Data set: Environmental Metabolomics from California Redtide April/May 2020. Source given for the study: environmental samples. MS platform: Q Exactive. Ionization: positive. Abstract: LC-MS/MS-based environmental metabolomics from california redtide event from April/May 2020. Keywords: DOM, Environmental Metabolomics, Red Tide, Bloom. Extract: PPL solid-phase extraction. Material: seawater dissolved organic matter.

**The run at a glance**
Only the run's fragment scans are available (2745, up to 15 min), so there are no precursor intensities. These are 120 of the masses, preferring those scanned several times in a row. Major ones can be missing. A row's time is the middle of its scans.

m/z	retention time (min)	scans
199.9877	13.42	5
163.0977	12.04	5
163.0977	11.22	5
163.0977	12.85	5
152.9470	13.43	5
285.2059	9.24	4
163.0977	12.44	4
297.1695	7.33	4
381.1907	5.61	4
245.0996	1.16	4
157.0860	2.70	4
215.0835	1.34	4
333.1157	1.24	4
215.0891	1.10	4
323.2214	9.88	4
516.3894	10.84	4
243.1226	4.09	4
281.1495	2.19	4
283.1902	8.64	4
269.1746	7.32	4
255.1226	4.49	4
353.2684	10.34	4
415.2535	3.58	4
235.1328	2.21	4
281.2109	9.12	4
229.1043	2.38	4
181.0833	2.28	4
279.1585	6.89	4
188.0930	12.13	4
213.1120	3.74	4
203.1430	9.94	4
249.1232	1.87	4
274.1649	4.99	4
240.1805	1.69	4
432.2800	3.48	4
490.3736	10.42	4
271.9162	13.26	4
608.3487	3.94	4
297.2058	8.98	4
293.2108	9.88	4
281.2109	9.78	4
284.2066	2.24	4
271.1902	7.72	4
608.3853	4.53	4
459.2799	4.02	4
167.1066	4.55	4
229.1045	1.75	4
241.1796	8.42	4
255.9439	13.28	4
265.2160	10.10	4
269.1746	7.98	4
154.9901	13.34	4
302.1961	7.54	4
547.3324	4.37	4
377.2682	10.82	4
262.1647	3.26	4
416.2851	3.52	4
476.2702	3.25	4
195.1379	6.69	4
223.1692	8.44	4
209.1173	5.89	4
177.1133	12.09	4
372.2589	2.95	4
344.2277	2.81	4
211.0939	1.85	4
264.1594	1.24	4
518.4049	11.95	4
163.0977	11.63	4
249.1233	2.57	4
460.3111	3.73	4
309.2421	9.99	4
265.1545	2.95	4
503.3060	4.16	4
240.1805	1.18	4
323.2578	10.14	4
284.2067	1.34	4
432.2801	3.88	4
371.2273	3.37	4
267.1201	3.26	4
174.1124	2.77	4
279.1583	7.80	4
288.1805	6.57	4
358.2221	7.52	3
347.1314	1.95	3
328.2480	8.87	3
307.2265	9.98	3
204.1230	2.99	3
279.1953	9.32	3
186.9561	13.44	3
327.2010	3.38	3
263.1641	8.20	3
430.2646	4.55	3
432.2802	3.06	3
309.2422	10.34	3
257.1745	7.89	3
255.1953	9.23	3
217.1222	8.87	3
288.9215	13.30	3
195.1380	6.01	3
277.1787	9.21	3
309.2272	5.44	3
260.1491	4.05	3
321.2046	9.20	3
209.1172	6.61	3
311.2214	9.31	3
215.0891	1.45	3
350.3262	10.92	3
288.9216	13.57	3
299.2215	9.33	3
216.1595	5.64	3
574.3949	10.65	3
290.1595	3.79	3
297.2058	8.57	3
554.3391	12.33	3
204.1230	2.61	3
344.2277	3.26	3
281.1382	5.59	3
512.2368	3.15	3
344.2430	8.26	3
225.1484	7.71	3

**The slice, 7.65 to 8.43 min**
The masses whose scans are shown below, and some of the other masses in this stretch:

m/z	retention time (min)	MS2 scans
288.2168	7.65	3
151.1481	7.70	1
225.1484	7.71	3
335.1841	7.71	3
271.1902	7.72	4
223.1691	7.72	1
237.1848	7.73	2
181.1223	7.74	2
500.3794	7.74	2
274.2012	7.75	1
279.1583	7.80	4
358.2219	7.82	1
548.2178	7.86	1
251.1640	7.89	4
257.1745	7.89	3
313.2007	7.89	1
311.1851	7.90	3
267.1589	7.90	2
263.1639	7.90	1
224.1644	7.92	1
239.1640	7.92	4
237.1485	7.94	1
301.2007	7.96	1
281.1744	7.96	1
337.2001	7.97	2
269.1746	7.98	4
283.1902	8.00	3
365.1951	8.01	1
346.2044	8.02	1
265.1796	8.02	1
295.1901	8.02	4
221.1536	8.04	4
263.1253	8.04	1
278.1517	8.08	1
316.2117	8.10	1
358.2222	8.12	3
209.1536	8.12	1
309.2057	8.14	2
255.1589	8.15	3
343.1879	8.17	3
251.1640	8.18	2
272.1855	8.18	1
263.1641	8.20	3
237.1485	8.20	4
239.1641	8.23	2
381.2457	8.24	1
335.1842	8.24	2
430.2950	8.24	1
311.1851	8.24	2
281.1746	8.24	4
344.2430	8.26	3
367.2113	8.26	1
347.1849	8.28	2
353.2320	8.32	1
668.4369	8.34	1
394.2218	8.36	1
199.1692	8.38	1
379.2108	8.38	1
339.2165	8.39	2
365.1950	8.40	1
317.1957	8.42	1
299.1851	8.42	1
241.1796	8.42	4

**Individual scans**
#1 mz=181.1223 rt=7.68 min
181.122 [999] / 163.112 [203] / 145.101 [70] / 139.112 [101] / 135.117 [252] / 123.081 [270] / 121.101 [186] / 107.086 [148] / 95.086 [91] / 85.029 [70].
C11H16O2, [M+H]+: Dihydroactinidiolide or an isomer (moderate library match). C12(C)CCCC(C)(C)C1=CC(=O)O2.
Peak assignments:
- 95.086 = C7H11+ loss of C4H6O2
- 107.086 = C8H11+ loss of C3H6O2
- 135.117 = C10H15+ loss of CH2O2
- 145.101 = C11H13+ loss of 2 H2O
- 163.112 = C11H15O+ loss of H2O
- 181.122 = C11H17O2+ precursor

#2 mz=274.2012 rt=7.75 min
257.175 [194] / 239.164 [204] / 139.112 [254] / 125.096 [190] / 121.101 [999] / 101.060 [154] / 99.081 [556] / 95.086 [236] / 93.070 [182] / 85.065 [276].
The ion is C14H28NO4+. (p = 0.98).
Peak assignments:
- 85.065 = C5H9O+
- 93.070 = C7H9+
- 95.086 = C7H11+
- 99.081 = C6H11O+
- 101.060 = C5H9O2+
- 125.096 = C8H13O+
- 139.112 = C9H15O+
- 239.164 = C14H23O3+ loss of H2O + NH3
- 257.175 = C14H25O4+ loss of NH3

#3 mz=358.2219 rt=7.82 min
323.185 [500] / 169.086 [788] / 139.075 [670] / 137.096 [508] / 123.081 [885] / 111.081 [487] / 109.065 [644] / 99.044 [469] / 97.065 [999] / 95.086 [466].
The ion is C18H32NO6+. (p = 1.00).
Peak assignments:
- 95.086 = C7H11+
- 97.065 = C6H9O+
- 99.044 = C5H7O2+
- 109.065 = C7H9O+
- 111.081 = C7H11O+
- 139.075 = C8H11O2+
- 169.086 = C9H13O3+

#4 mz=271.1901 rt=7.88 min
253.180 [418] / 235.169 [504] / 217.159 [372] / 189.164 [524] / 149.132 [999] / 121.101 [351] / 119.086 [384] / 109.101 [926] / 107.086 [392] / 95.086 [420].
Ion C15H27O4+, likely [M+H]+ of C15H26O4; structure open. (p = 0.91).
Peak assignments:
- 95.086 = C7H11+
- 107.086 = C8H11+
- 109.101 = C8H13+
- 119.086 = C9H11+
- 149.132 = C11H17+
- 189.164 = C14H21+
- 217.159 = C15H21O+ loss of 3 H2O
- 235.169 = C15H23O2+ loss of 2 H2O
- 253.180 = C15H25O3+ loss of H2O

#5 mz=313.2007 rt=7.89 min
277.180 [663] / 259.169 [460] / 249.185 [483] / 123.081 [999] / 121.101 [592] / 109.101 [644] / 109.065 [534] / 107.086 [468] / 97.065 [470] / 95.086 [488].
The ion is C17H29O5+. (p = 0.99).
Peak assignments:
- 95.086 = C7H11+
- 97.065 = C6H9O+
- 107.086 = C8H11+
- 109.065 = C7H9O+
- 109.101 = C8H13+
- 249.185 = C16H25O2+ loss of CH2O2 + H2O
- 259.169 = C17H23O2+ loss of 3 H2O
- 277.180 = C17H25O3+ loss of 2 H2O

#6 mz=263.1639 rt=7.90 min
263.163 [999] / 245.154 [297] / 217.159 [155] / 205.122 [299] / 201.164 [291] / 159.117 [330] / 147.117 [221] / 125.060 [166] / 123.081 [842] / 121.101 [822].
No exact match. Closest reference: Dihydroartemisinin, CC1CCC2C(C)C(O)OC3OC4(C)CCC1C32OO4 ([M+H-2H2O]+ 249.1485), shifted by +14.0157 (+CH2). Ion formula C16H23O3+. The scaffold is a hypothesis.
Peak assignments:
- 125.060 = C7H9O2+
- 147.117 = C11H15+
- 159.117 = C12H15+
- 205.122 = C13H17O2+ loss of C3H6O
- 217.159 = C15H21O+ loss of CH2O2
- 245.154 = C16H21O2+ loss of H2O
- 263.163 = C16H23O3+ precursor

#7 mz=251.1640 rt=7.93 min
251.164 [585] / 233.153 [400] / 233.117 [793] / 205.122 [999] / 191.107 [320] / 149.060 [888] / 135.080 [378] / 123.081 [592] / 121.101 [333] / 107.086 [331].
Ion C15H23O3+, likely [M+H]+ of C15H22O3; structure open. (p = 0.93).
Peak assignments:
- 107.086 = C8H11+
- 149.060 = C9H9O2+
- 191.107 = C12H15O2+ loss of C3H8O
- 205.122 = C13H17O2+ loss of C2H6O
- 233.153 = C15H21O2+ loss of H2O
- 251.164 = C15H23O3+ precursor

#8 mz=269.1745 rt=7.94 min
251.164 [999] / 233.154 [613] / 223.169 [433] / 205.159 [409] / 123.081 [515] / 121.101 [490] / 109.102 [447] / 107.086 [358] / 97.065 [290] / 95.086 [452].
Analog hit: Dihydroartemisinin | CC1CCC2C(C)C(O)OC3OC4(C)CCC1C32OO4 | [M+H-H2O]+ | delta +2.0157 | +H2. That gives C15H25O4+. Reads as two more hydrogens (a reduced form). Treat the relationship as a lead only.
Peak assignments:
- 95.086 = C7H11+
- 97.065 = C6H9O+
- 107.086 = C8H11+
- 109.102 = C8H13+
- 205.159 = C14H21O+ loss of CH2O2 + H2O
- 223.169 = C14H23O2+ loss of CH2O2
- 233.154 = C15H21O2+ loss of 2 H2O
- 251.164 = C15H23O3+ loss of H2O

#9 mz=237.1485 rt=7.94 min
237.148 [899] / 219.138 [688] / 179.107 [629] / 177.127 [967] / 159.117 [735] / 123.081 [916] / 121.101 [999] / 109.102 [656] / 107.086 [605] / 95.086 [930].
Level 3: related to the [M+H]+ ion of Walleminone, C=C1CC(O)C(O)C(C)C(=O)CC2C1CC2(C)C, with -CH4 (-16.0313 Da). Likely C14H20O3, observed as [M+H]+. The scaffold is a hypothesis.
Peak assignments:
- 95.086 = C7H11+
- 107.086 = C8H11+
- 109.102 = C8H13+
- 159.117 = C12H15+ loss of C2H6O3
- 179.107 = C11H15O2+ loss of C3H6O
- 219.138 = C14H19O2+ loss of H2O
- 237.148 = C14H21O3+ precursor

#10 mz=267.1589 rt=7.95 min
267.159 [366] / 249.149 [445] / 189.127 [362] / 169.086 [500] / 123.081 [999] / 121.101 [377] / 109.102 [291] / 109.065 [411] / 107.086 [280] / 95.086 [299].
The ion is C15H23O4+. (p = 1.00).
Peak assignments:
- 95.086 = C7H11+
- 107.086 = C8H11+
- 109.065 = C7H9O+
- 109.102 = C8H13+
- 169.086 = C9H13O3+ loss of C6H10O
- 189.127 = C13H17O+ loss of C2H6O3
- 249.149 = C15H21O3+ loss of H2O
- 267.159 = C15H23O4+ precursor

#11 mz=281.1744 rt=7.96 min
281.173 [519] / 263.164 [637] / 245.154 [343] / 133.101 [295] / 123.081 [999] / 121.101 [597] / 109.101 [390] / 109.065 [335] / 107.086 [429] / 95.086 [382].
Level 3: related to the [M+H-H2O]+ ion of Dihydroartemisinin, CC1CCC2C(C)C(O)OC3OC4(C)CCC1C32OO4, with +CH2 (+14.0157 Da). That gives C16H25O4+. The formula is firmer than the structure.
Peak assignments:
- 95.086 = C7H11+
- 107.086 = C8H11+
- 109.065 = C7H9O+
- 109.101 = C8H13+
- 245.154 = C16H21O2+ loss of 2 H2O
- 263.164 = C16H23O3+ loss of H2O
- 281.173 = C16H25O4+ precursor

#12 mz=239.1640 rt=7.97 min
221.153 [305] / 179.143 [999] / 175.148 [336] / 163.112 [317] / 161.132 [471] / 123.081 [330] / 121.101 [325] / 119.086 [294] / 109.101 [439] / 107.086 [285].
The ion is C14H23O3+. (p = 1.00).
Peak assignments:
- 107.086 = C8H11+
- 109.101 = C8H13+
- 119.086 = C9H11+
- 161.132 = C12H17+ loss of C2H6O3
- 163.112 = C11H15O+ loss of C3H8O2
- 175.148 = C13H19+ loss of CH2O2 + H2O
- 179.143 = C12H19O+ loss of C2H4O2
- 221.153 = C14H21O2+ loss of H2O

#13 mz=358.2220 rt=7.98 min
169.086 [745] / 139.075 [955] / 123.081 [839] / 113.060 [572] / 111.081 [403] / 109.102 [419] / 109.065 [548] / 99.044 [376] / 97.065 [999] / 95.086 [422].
Ion C18H32NO6+, likely [M+NH4]+ of C18H28O6; structure open. (p = 0.97).
Peak assignments:
- 95.086 = C7H11+
- 97.065 = C6H9O+
- 99.044 = C5H7O2+
- 109.065 = C7H9O+
- 109.102 = C8H13+
- 111.081 = C7H11O+
- 113.060 = C6H9O2+
- 139.075 = C8H11O2+
- 169.086 = C9H13O3+

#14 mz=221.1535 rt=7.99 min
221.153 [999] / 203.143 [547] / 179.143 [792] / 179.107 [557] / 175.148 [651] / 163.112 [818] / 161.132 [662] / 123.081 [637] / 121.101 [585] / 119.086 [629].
The ion is C14H21O2+. (p = 1.00).
Peak assignments:
- 119.086 = C9H11+
- 161.132 = C12H17+ loss of C2H4O2
- 163.112 = C11H15O+ loss of C3H6O
- 175.148 = C13H19+ loss of CH2O2
- 179.107 = C11H15O2+ loss of C3H6
- 179.143 = C12H19O+ loss of C2H2O
- 203.143 = C14H19O+ loss of H2O
- 221.153 = C14H21O2+ precursor

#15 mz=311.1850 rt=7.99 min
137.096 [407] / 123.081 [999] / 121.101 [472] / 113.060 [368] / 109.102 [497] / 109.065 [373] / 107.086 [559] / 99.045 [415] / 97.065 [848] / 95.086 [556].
The ion is C17H27O5+. (p = 0.93).
Peak assignments:
- 95.086 = C7H11+
- 97.065 = C6H9O+
- 99.045 = C5H7O2+
- 107.086 = C8H11+
- 109.065 = C7H9O+
- 109.102 = C8H13+
- 113.060 = C6H9O2+

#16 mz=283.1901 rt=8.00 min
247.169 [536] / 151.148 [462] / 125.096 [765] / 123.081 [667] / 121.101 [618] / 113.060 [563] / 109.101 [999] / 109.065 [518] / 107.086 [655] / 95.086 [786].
The ion is C16H27O4+. (p = 1.00).
Peak assignments:
- 95.086 = C7H11+
- 107.086 = C8H11+
- 109.065 = C7H9O+
- 109.101 = C8H13+
- 113.060 = C6H9O2+
- 125.096 = C8H13O+
- 151.148 = C11H19+
- 247.169 = C16H23O2+ loss of 2 H2O

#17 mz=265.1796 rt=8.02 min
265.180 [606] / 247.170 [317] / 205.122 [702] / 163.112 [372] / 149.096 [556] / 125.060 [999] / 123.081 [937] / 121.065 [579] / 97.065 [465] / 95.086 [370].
The ion is C16H25O3+. (p = 1.00).
Peak assignments:
- 95.086 = C7H11+
- 97.065 = C6H9O+
- 121.065 = C8H9O+
- 125.060 = C7H9O2+
- 163.112 = C11H15O+
- 205.122 = C13H17O2+ loss of C3H8O
- 247.170 = C16H23O2+ loss of H2O
- 265.180 = C16H25O3+ precursor

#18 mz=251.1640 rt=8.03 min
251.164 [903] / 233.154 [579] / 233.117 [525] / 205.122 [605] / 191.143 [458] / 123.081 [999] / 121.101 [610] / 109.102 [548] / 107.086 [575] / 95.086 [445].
The ion is C15H23O3+. (p = 1.00).
Peak assignments:
- 95.086 = C7H11+
- 107.086 = C8H11+
- 109.102 = C8H13+
- 191.143 = C13H19O+ loss of C2H4O2
- 205.122 = C13H17O2+ loss of C2H6O
- 233.154 = C15H21O2+ loss of H2O
- 251.164 = C15H23O3+ precursor

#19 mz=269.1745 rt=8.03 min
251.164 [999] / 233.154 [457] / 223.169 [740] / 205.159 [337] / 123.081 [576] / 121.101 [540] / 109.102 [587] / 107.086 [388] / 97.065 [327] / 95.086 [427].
The ion is C15H25O4+. (p = 1.00).
Peak assignments:
- 95.086 = C7H11+
- 97.065 = C6H9O+
- 107.086 = C8H11+
- 109.102 = C8H13+
- 205.159 = C14H21O+ loss of CH2O2 + H2O
- 223.169 = C14H23O2+ loss of CH2O2
- 233.154 = C15H21O2+ loss of 2 H2O
- 251.164 = C15H23O3+ loss of H2O
Possible structures for C15H24O4 [M+H]+ (probability):
- 0.04 Deoxydihydro-artemisinin, CC1CCC2C(C)C(O)OC3OC4(C)CCC1C32O4
- 0.04 CC1=CC(=O)CC(C)(C)C1(O)CCC(C)CC(=O)O
- 0.03 CC1CCC2C(C)COC3OC4(C)CCC1C32OO4
- 0.03 CC1CCC2C(C)COC34OOC(C)(CCC1C23)O4
- 0.86 other

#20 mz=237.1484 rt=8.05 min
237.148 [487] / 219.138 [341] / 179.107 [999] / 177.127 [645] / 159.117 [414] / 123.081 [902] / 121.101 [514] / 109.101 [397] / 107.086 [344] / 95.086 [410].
The ion is C14H21O3+. (p = 1.00).
Peak assignments:
- 95.086 = C7H11+
- 107.086 = C8H11+
- 109.101 = C8H13+
- 159.117 = C12H15+ loss of C2H6O3
- 177.127 = C12H17O+ loss of C2H4O2
- 179.107 = C11H15O2+ loss of C3H6O
- 219.138 = C14H19O2+ loss of H2O
- 237.148 = C14H21O3+ precursor
Possible structures for C14H20O3 [M+H]+ (probability):
- 0.17 CC(=O)C=C(C)C12OOC(C=C1C)CC2(C)C
- 0.05 CC(=O)C=C(C)C12OC1(C)C1OC1CC2(C)C
- 0.78 other

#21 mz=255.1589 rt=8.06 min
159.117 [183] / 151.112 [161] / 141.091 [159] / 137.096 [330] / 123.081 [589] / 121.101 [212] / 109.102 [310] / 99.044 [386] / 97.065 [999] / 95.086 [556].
The ion is C14H23O4+. (p = 0.99).
Peak assignments:
- 95.086 = C7H11+
- 97.065 = C6H9O+
- 99.044 = C5H7O2+
- 109.102 = C8H13+
- 141.091 = C8H13O2+
- 151.112 = C10H15O+
- 159.117 = C12H15+

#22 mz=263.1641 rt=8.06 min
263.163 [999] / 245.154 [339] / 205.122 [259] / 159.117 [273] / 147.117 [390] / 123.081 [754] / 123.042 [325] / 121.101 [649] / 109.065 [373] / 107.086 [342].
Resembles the [M+H-2H2O]+ spectrum of Dihydroartemisinin (CC1CCC2C(C)C(O)OC3OC4(C)CCC1C32OO4, m/z 249.1485); the precursor differs by +CH2. Ion formula C16H23O3+. The link is tentative.
Peak assignments:
- 107.086 = C8H11+
- 109.065 = C7H9O+
- 147.117 = C11H15+
- 159.117 = C12H15+
- 205.122 = C13H17O2+ loss of C3H6O
- 245.154 = C16H21O2+ loss of H2O
- 263.163 = C16H23O3+ precursor

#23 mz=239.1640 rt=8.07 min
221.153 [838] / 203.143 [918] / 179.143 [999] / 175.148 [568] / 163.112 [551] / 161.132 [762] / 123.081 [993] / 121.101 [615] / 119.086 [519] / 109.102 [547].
The ion is C14H23O3+. (p = 1.00).
Peak assignments:
- 109.102 = C8H13+
- 119.086 = C9H11+
- 161.132 = C12H17+ loss of C2H6O3
- 163.112 = C11H15O+ loss of C3H8O2
- 175.148 = C13H19+ loss of CH2O2 + H2O
- 179.143 = C12H19O+ loss of C2H4O2
- 203.143 = C14H19O+ loss of 2 H2O
- 221.153 = C14H21O2+ loss of H2O

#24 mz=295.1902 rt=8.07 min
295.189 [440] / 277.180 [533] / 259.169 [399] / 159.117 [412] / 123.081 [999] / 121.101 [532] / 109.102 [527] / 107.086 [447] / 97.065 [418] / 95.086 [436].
The ion is C17H27O4+. (p = 0.99).
Peak assignments:
- 95.086 = C7H11+
- 97.065 = C6H9O+
- 107.086 = C8H11+
- 109.102 = C8H13+
- 159.117 = C12H15+
- 259.169 = C17H23O2+ loss of 2 H2O
- 277.180 = C17H25O3+ loss of H2O
- 295.189 = C17H27O4+ precursor

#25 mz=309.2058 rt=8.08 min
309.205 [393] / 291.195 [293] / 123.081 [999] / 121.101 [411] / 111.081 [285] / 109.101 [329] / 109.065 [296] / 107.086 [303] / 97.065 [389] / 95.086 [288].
The ion is C18H29O4+. (p = 0.98).
Peak assignments:
- 95.086 = C7H11+
- 97.065 = C6H9O+
- 107.086 = C8H11+
- 109.065 = C7H9O+
- 109.101 = C8H13+
- 111.081 = C7H11O+
- 291.195 = C18H27O3+ loss of H2O
- 309.205 = C18H29O4+ precursor

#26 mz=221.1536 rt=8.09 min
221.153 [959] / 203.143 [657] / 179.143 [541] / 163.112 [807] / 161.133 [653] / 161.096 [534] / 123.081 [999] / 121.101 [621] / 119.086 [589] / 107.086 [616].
The ion is C14H21O2+. (p = 1.00).
Peak assignments:
- 107.086 = C8H11+
- 119.086 = C9H11+
- 161.096 = C11H13O+ loss of C3H8O
- 161.133 = C12H17+ loss of C2H4O2
- 163.112 = C11H15O+ loss of C3H6O
- 179.143 = C12H19O+ loss of C2H2O
- 203.143 = C14H19O+ loss of H2O
- 221.153 = C14H21O2+ precursor

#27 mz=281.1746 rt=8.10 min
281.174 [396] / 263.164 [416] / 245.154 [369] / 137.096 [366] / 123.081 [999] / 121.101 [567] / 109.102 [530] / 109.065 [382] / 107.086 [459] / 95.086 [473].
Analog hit: Dihydroartemisinin | CC1CCC2C(C)C(O)OC3OC4(C)CCC1C32OO4 | [M+H-H2O]+ | delta +14.0157 | +CH2. Ion formula C16H25O4+. Treat the relationship as a lead only.
Peak assignments:
- 95.086 = C7H11+
- 107.086 = C8H11+
- 109.065 = C7H9O+
- 109.102 = C8H13+
- 245.154 = C16H21O2+ loss of 2 H2O
- 263.164 = C16H23O3+ loss of H2O
- 281.174 = C16H25O4+ precursor

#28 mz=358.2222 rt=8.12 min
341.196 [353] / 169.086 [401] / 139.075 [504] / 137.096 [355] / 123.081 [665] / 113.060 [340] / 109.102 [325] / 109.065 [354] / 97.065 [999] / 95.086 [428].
Ion C18H32NO6+, likely [M+NH4]+ of C18H28O6; structure open. (p = 0.77).
Peak assignments:
- 95.086 = C7H11+
- 97.065 = C6H9O+
- 109.065 = C7H9O+
- 109.102 = C8H13+
- 113.060 = C6H9O2+
- 139.075 = C8H11O2+
- 169.086 = C9H13O3+
- 341.196 = C18H29O6+ loss of NH3

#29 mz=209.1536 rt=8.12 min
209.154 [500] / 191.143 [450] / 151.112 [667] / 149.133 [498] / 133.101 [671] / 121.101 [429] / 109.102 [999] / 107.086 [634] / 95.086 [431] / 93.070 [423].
The ion is C13H21O2+. (p = 1.00).
Peak assignments:
- 93.070 = C7H9+
- 95.086 = C7H11+
- 107.086 = C8H11+
- 109.102 = C8H13+
- 149.133 = C11H17+ loss of C2H4O2
- 151.112 = C10H15O+ loss of C3H6O
- 191.143 = C13H19O+ loss of H2O
- 209.154 = C13H21O2+ precursor

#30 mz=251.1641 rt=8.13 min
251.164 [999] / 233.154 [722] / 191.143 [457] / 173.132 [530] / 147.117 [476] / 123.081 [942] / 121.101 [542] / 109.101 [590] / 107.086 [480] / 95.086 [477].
The ion is C15H23O3+. (p = 1.00).
Peak assignments:
- 95.086 = C7H11+
- 107.086 = C8H11+
- 109.101 = C8H13+
- 147.117 = C11H15+
- 173.132 = C13H17+ loss of C2H6O3
- 191.143 = C13H19O+ loss of C2H4O2
- 233.154 = C15H21O2+ loss of H2O
- 251.164 = C15H23O3+ precursor

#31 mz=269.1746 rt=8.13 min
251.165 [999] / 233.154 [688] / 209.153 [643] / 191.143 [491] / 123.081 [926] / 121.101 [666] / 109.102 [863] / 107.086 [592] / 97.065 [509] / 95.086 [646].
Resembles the [M+H-H2O]+ spectrum of Dihydroartemisinin (CC1CCC2C(C)C(O)OC3OC4(C)CCC1C32OO4, m/z 267.1591); the precursor differs by +H2. Ion formula C15H25O4+. Reads as two more hydrogens (a reduced form). Treat the relationship as a lead only.
Peak assignments:
- 95.086 = C7H11+
- 97.065 = C6H9O+
- 107.086 = C8H11+
- 109.102 = C8H13+
- 191.143 = C13H19O+ loss of C2H6O3
- 209.153 = C13H21O2+ loss of C2H4O2
- 233.154 = C15H21O2+ loss of 2 H2O
- 251.165 = C15H23O3+ loss of H2O

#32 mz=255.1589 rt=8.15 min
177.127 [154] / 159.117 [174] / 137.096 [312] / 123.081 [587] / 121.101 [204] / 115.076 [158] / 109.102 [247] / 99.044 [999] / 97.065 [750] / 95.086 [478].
The ion is C14H23O4+. (p = 0.99).
Peak assignments:
- 95.086 = C7H11+
- 97.065 = C6H9O+
- 99.044 = C5H7O2+
- 109.102 = C8H13+
- 115.076 = C6H11O2+
- 159.117 = C12H15+
- 177.127 = C12H17O+ loss of C2H6O3

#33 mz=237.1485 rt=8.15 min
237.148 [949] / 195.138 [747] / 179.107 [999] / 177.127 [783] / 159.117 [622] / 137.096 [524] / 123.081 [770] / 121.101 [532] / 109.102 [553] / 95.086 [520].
The ion is C14H21O3+. (p = 1.00).
Peak assignments:
- 95.086 = C7H11+
- 109.102 = C8H13+
- 159.117 = C12H15+ loss of C2H6O3
- 177.127 = C12H17O+ loss of C2H4O2
- 179.107 = C11H15O2+ loss of C3H6O
- 195.138 = C12H19O2+ loss of C2H2O
- 237.148 = C14H21O3+ precursor

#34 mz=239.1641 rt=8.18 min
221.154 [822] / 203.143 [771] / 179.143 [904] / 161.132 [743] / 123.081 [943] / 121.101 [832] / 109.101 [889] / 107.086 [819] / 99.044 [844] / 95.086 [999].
The ion is C14H23O3+. (p = 1.00).
Peak assignments:
- 95.086 = C7H11+
- 99.044 = C5H7O2+
- 107.086 = C8H11+
- 109.101 = C8H13+
- 161.132 = C12H17+ loss of C2H6O3
- 179.143 = C12H19O+ loss of C2H4O2
- 203.143 = C14H19O+ loss of 2 H2O
- 221.154 = C14H21O2+ loss of H2O

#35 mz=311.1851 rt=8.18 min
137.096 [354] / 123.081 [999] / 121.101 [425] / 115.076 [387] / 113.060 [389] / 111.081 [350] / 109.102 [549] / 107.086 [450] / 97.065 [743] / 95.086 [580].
The ion is C17H27O5+. (p = 0.93).
Peak assignments:
- 95.086 = C7H11+
- 97.065 = C6H9O+
- 107.086 = C8H11+
- 109.102 = C8H13+
- 111.081 = C7H11O+
- 113.060 = C6H9O2+
- 115.076 = C6H11O2+

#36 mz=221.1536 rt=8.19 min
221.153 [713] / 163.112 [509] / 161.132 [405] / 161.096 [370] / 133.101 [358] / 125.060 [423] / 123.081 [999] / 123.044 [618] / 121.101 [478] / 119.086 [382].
The ion is C14H21O2+. (p = 1.00).
Peak assignments:
- 119.086 = C9H11+
- 123.044 = C7H7O2+ loss of C7H14
- 125.060 = C7H9O2+ loss of C7H12
- 161.096 = C11H13O+ loss of C3H8O
- 161.132 = C12H17+ loss of C2H4O2
- 163.112 = C11H15O+ loss of C3H6O
- 221.153 = C14H21O2+ precursor

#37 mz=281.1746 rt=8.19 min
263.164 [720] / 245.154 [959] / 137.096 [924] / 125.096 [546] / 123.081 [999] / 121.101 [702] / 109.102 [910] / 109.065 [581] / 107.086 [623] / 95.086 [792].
The ion is C16H25O4+. (p = 1.00).
Peak assignments:
- 95.086 = C7H11+
- 107.086 = C8H11+
- 109.065 = C7H9O+
- 109.102 = C8H13+
- 125.096 = C8H13O+
- 245.154 = C16H21O2+ loss of 2 H2O
- 263.164 = C16H23O3+ loss of H2O

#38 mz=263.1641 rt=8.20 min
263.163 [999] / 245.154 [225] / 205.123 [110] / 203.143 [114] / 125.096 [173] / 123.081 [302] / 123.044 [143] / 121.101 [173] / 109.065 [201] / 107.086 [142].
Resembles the [M+H-2H2O]+ spectrum of Dihydroartemisinin (CC1CCC2C(C)C(O)OC3OC4(C)CCC1C32OO4, m/z 249.1485); the precursor differs by +CH2. That gives C16H23O3+. The formula is firmer than the structure.
Peak assignments:
- 107.086 = C8H11+
- 109.065 = C7H9O+
- 203.143 = C14H19O+ loss of C2H4O2
- 205.123 = C13H17O2+ loss of C3H6O
- 245.154 = C16H21O2+ loss of H2O
- 263.163 = C16H23O3+ precursor

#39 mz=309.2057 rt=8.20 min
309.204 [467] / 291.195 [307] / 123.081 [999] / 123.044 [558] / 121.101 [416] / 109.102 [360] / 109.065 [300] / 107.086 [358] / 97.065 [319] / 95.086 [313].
The ion is C18H29O4+. (p = 0.98).
Peak assignments:
- 95.086 = C7H11+
- 97.065 = C6H9O+
- 107.086 = C8H11+
- 109.065 = C7H9O+
- 109.102 = C8H13+
- 123.044 = C7H7O2+
- 291.195 = C18H27O3+ loss of H2O
- 309.204 = C18H29O4+ precursor

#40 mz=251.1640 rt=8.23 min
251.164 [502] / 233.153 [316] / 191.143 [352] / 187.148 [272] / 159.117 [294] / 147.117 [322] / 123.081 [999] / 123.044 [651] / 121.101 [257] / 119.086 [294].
Ion C15H23O3+, likely [M+H]+ of C15H22O3; structure open. (p = 0.79).
Peak assignments:
- 119.086 = C9H11+
- 123.044 = C7H7O2+
- 147.117 = C11H15+
- 159.117 = C12H15+ loss of C3H8O3
- 187.148 = C14H19+ loss of CH2O2 + H2O
- 191.143 = C13H19O+ loss of C2H4O2
- 233.153 = C15H21O2+ loss of H2O
- 251.164 = C15H23O3+ precursor

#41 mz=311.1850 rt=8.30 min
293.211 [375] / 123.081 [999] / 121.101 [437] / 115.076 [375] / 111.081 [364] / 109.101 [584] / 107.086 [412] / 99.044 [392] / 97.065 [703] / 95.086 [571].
The ion is C17H27O5+. (p = 0.93).
Peak assignments:
- 95.086 = C7H11+
- 97.065 = C6H9O+
- 99.044 = C5H7O2+
- 107.086 = C8H11+
- 109.101 = C8H13+
- 111.081 = C7H11O+
- 115.076 = C6H11O2+

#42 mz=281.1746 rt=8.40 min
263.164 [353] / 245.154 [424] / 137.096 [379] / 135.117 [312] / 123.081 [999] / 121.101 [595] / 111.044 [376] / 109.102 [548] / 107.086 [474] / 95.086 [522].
The ion is C16H25O4+. (p = 1.00).
Peak assignments:
- 95.086 = C7H11+
- 107.086 = C8H11+
- 109.102 = C8H13+
- 111.044 = C6H7O2+
- 135.117 = C10H15+
- 245.154 = C16H21O2+ loss of 2 H2O
- 263.164 = C16H23O3+ loss of H2O

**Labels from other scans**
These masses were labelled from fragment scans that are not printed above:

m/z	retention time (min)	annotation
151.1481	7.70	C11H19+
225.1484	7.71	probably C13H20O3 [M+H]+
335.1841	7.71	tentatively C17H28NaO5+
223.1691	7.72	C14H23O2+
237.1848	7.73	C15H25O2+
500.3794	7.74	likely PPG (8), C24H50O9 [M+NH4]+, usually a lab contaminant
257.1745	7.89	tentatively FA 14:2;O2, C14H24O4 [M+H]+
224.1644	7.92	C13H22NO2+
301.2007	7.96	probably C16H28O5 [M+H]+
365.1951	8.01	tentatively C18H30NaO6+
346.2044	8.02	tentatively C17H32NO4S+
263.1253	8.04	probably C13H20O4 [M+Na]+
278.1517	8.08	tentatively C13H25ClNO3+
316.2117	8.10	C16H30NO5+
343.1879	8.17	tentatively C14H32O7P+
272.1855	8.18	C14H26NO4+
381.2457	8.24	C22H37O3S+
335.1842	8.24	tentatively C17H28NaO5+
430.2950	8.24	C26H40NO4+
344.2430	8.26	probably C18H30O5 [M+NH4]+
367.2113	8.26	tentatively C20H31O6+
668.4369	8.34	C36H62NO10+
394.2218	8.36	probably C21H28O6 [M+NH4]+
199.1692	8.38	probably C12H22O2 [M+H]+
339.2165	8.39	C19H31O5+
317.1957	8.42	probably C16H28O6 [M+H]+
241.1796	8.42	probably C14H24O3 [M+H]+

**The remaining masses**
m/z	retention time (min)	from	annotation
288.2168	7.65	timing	probably [M+NH4]+ of the molecule that gives 271.1902 (C15H26O4)
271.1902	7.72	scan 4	probably C15H26O4 [M+H]+
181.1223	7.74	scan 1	tentatively Dihydroactinidiolide or an isomer, C11H16O2 [M+H]+
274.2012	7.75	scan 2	C14H28NO4+
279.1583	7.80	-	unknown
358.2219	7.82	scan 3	C18H32NO6+
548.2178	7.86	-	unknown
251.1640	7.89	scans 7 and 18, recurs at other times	probably C15H22O3 [M+H]+ (perhaps background, or a peak's tail)
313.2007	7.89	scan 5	C17H29O5+
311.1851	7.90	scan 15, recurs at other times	C17H27O5+ (perhaps background, or a peak's tail)
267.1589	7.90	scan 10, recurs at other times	C15H23O4+ (perhaps background, or a peak's tail)
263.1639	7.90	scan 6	C16H23O3+
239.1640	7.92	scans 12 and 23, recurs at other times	C14H23O3+ (perhaps background, or a peak's tail)
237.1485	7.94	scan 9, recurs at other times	probably C14H20O3 [M+H]+ (perhaps background, or a peak's tail)
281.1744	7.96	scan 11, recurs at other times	C16H25O4+ (perhaps background, or a peak's tail)
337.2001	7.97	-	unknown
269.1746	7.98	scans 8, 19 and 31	C15H25O4+
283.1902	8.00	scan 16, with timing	probably [M+H-H2O]+ of the molecule that gives 301.2007 (C16H28O5)
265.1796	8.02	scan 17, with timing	probably [M+H-2H2O]+ of the molecule that gives 301.2007 (C16H28O5)
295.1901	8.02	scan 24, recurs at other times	C17H27O4+ (perhaps background, or a peak's tail)
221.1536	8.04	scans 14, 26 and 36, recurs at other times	C14H21O2+ (perhaps background, or a peak's tail)
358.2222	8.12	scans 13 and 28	probably C18H28O6 [M+NH4]+
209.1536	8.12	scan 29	C13H21O2+
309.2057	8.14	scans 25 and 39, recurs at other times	C18H29O4+ (perhaps background, or a peak's tail)
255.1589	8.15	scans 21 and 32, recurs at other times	C14H23O4+ (perhaps background, or a peak's tail)
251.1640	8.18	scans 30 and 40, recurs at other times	probably C15H22O3 [M+H]+ (perhaps background, or a peak's tail)
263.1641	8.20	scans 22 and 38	C16H23O3+
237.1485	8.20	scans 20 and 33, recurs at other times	C14H21O3+ (perhaps background, or a peak's tail)
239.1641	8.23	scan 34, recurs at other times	C14H23O3+ (perhaps background, or a peak's tail)
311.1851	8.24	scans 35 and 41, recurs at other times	C17H27O5+ (perhaps background, or a peak's tail)
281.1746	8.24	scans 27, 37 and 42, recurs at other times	C16H25O4+ (perhaps background, or a peak's tail)
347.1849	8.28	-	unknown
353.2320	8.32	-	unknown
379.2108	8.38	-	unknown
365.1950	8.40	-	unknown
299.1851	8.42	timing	probably [M+H-H2O]+ of the molecule that gives 317.1957 (C16H28O6)

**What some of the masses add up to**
- At 7.72 min, 2 masses probably come from one molecule, C15H26O4: 271.1902 [M+H]+ and 288.2168 [M+NH4]+.
- At 7.96 min, 3 masses probably come from one molecule, C16H28O5: 301.2007 [M+H]+, 283.1902 [M+H-H2O]+ and 265.1796 [M+H-2H2O]+.
- At 8.42 min, 2 masses probably come from one molecule, C16H28O6: 317.1957 [M+H]+ and 299.1851 [M+H-H2O]+.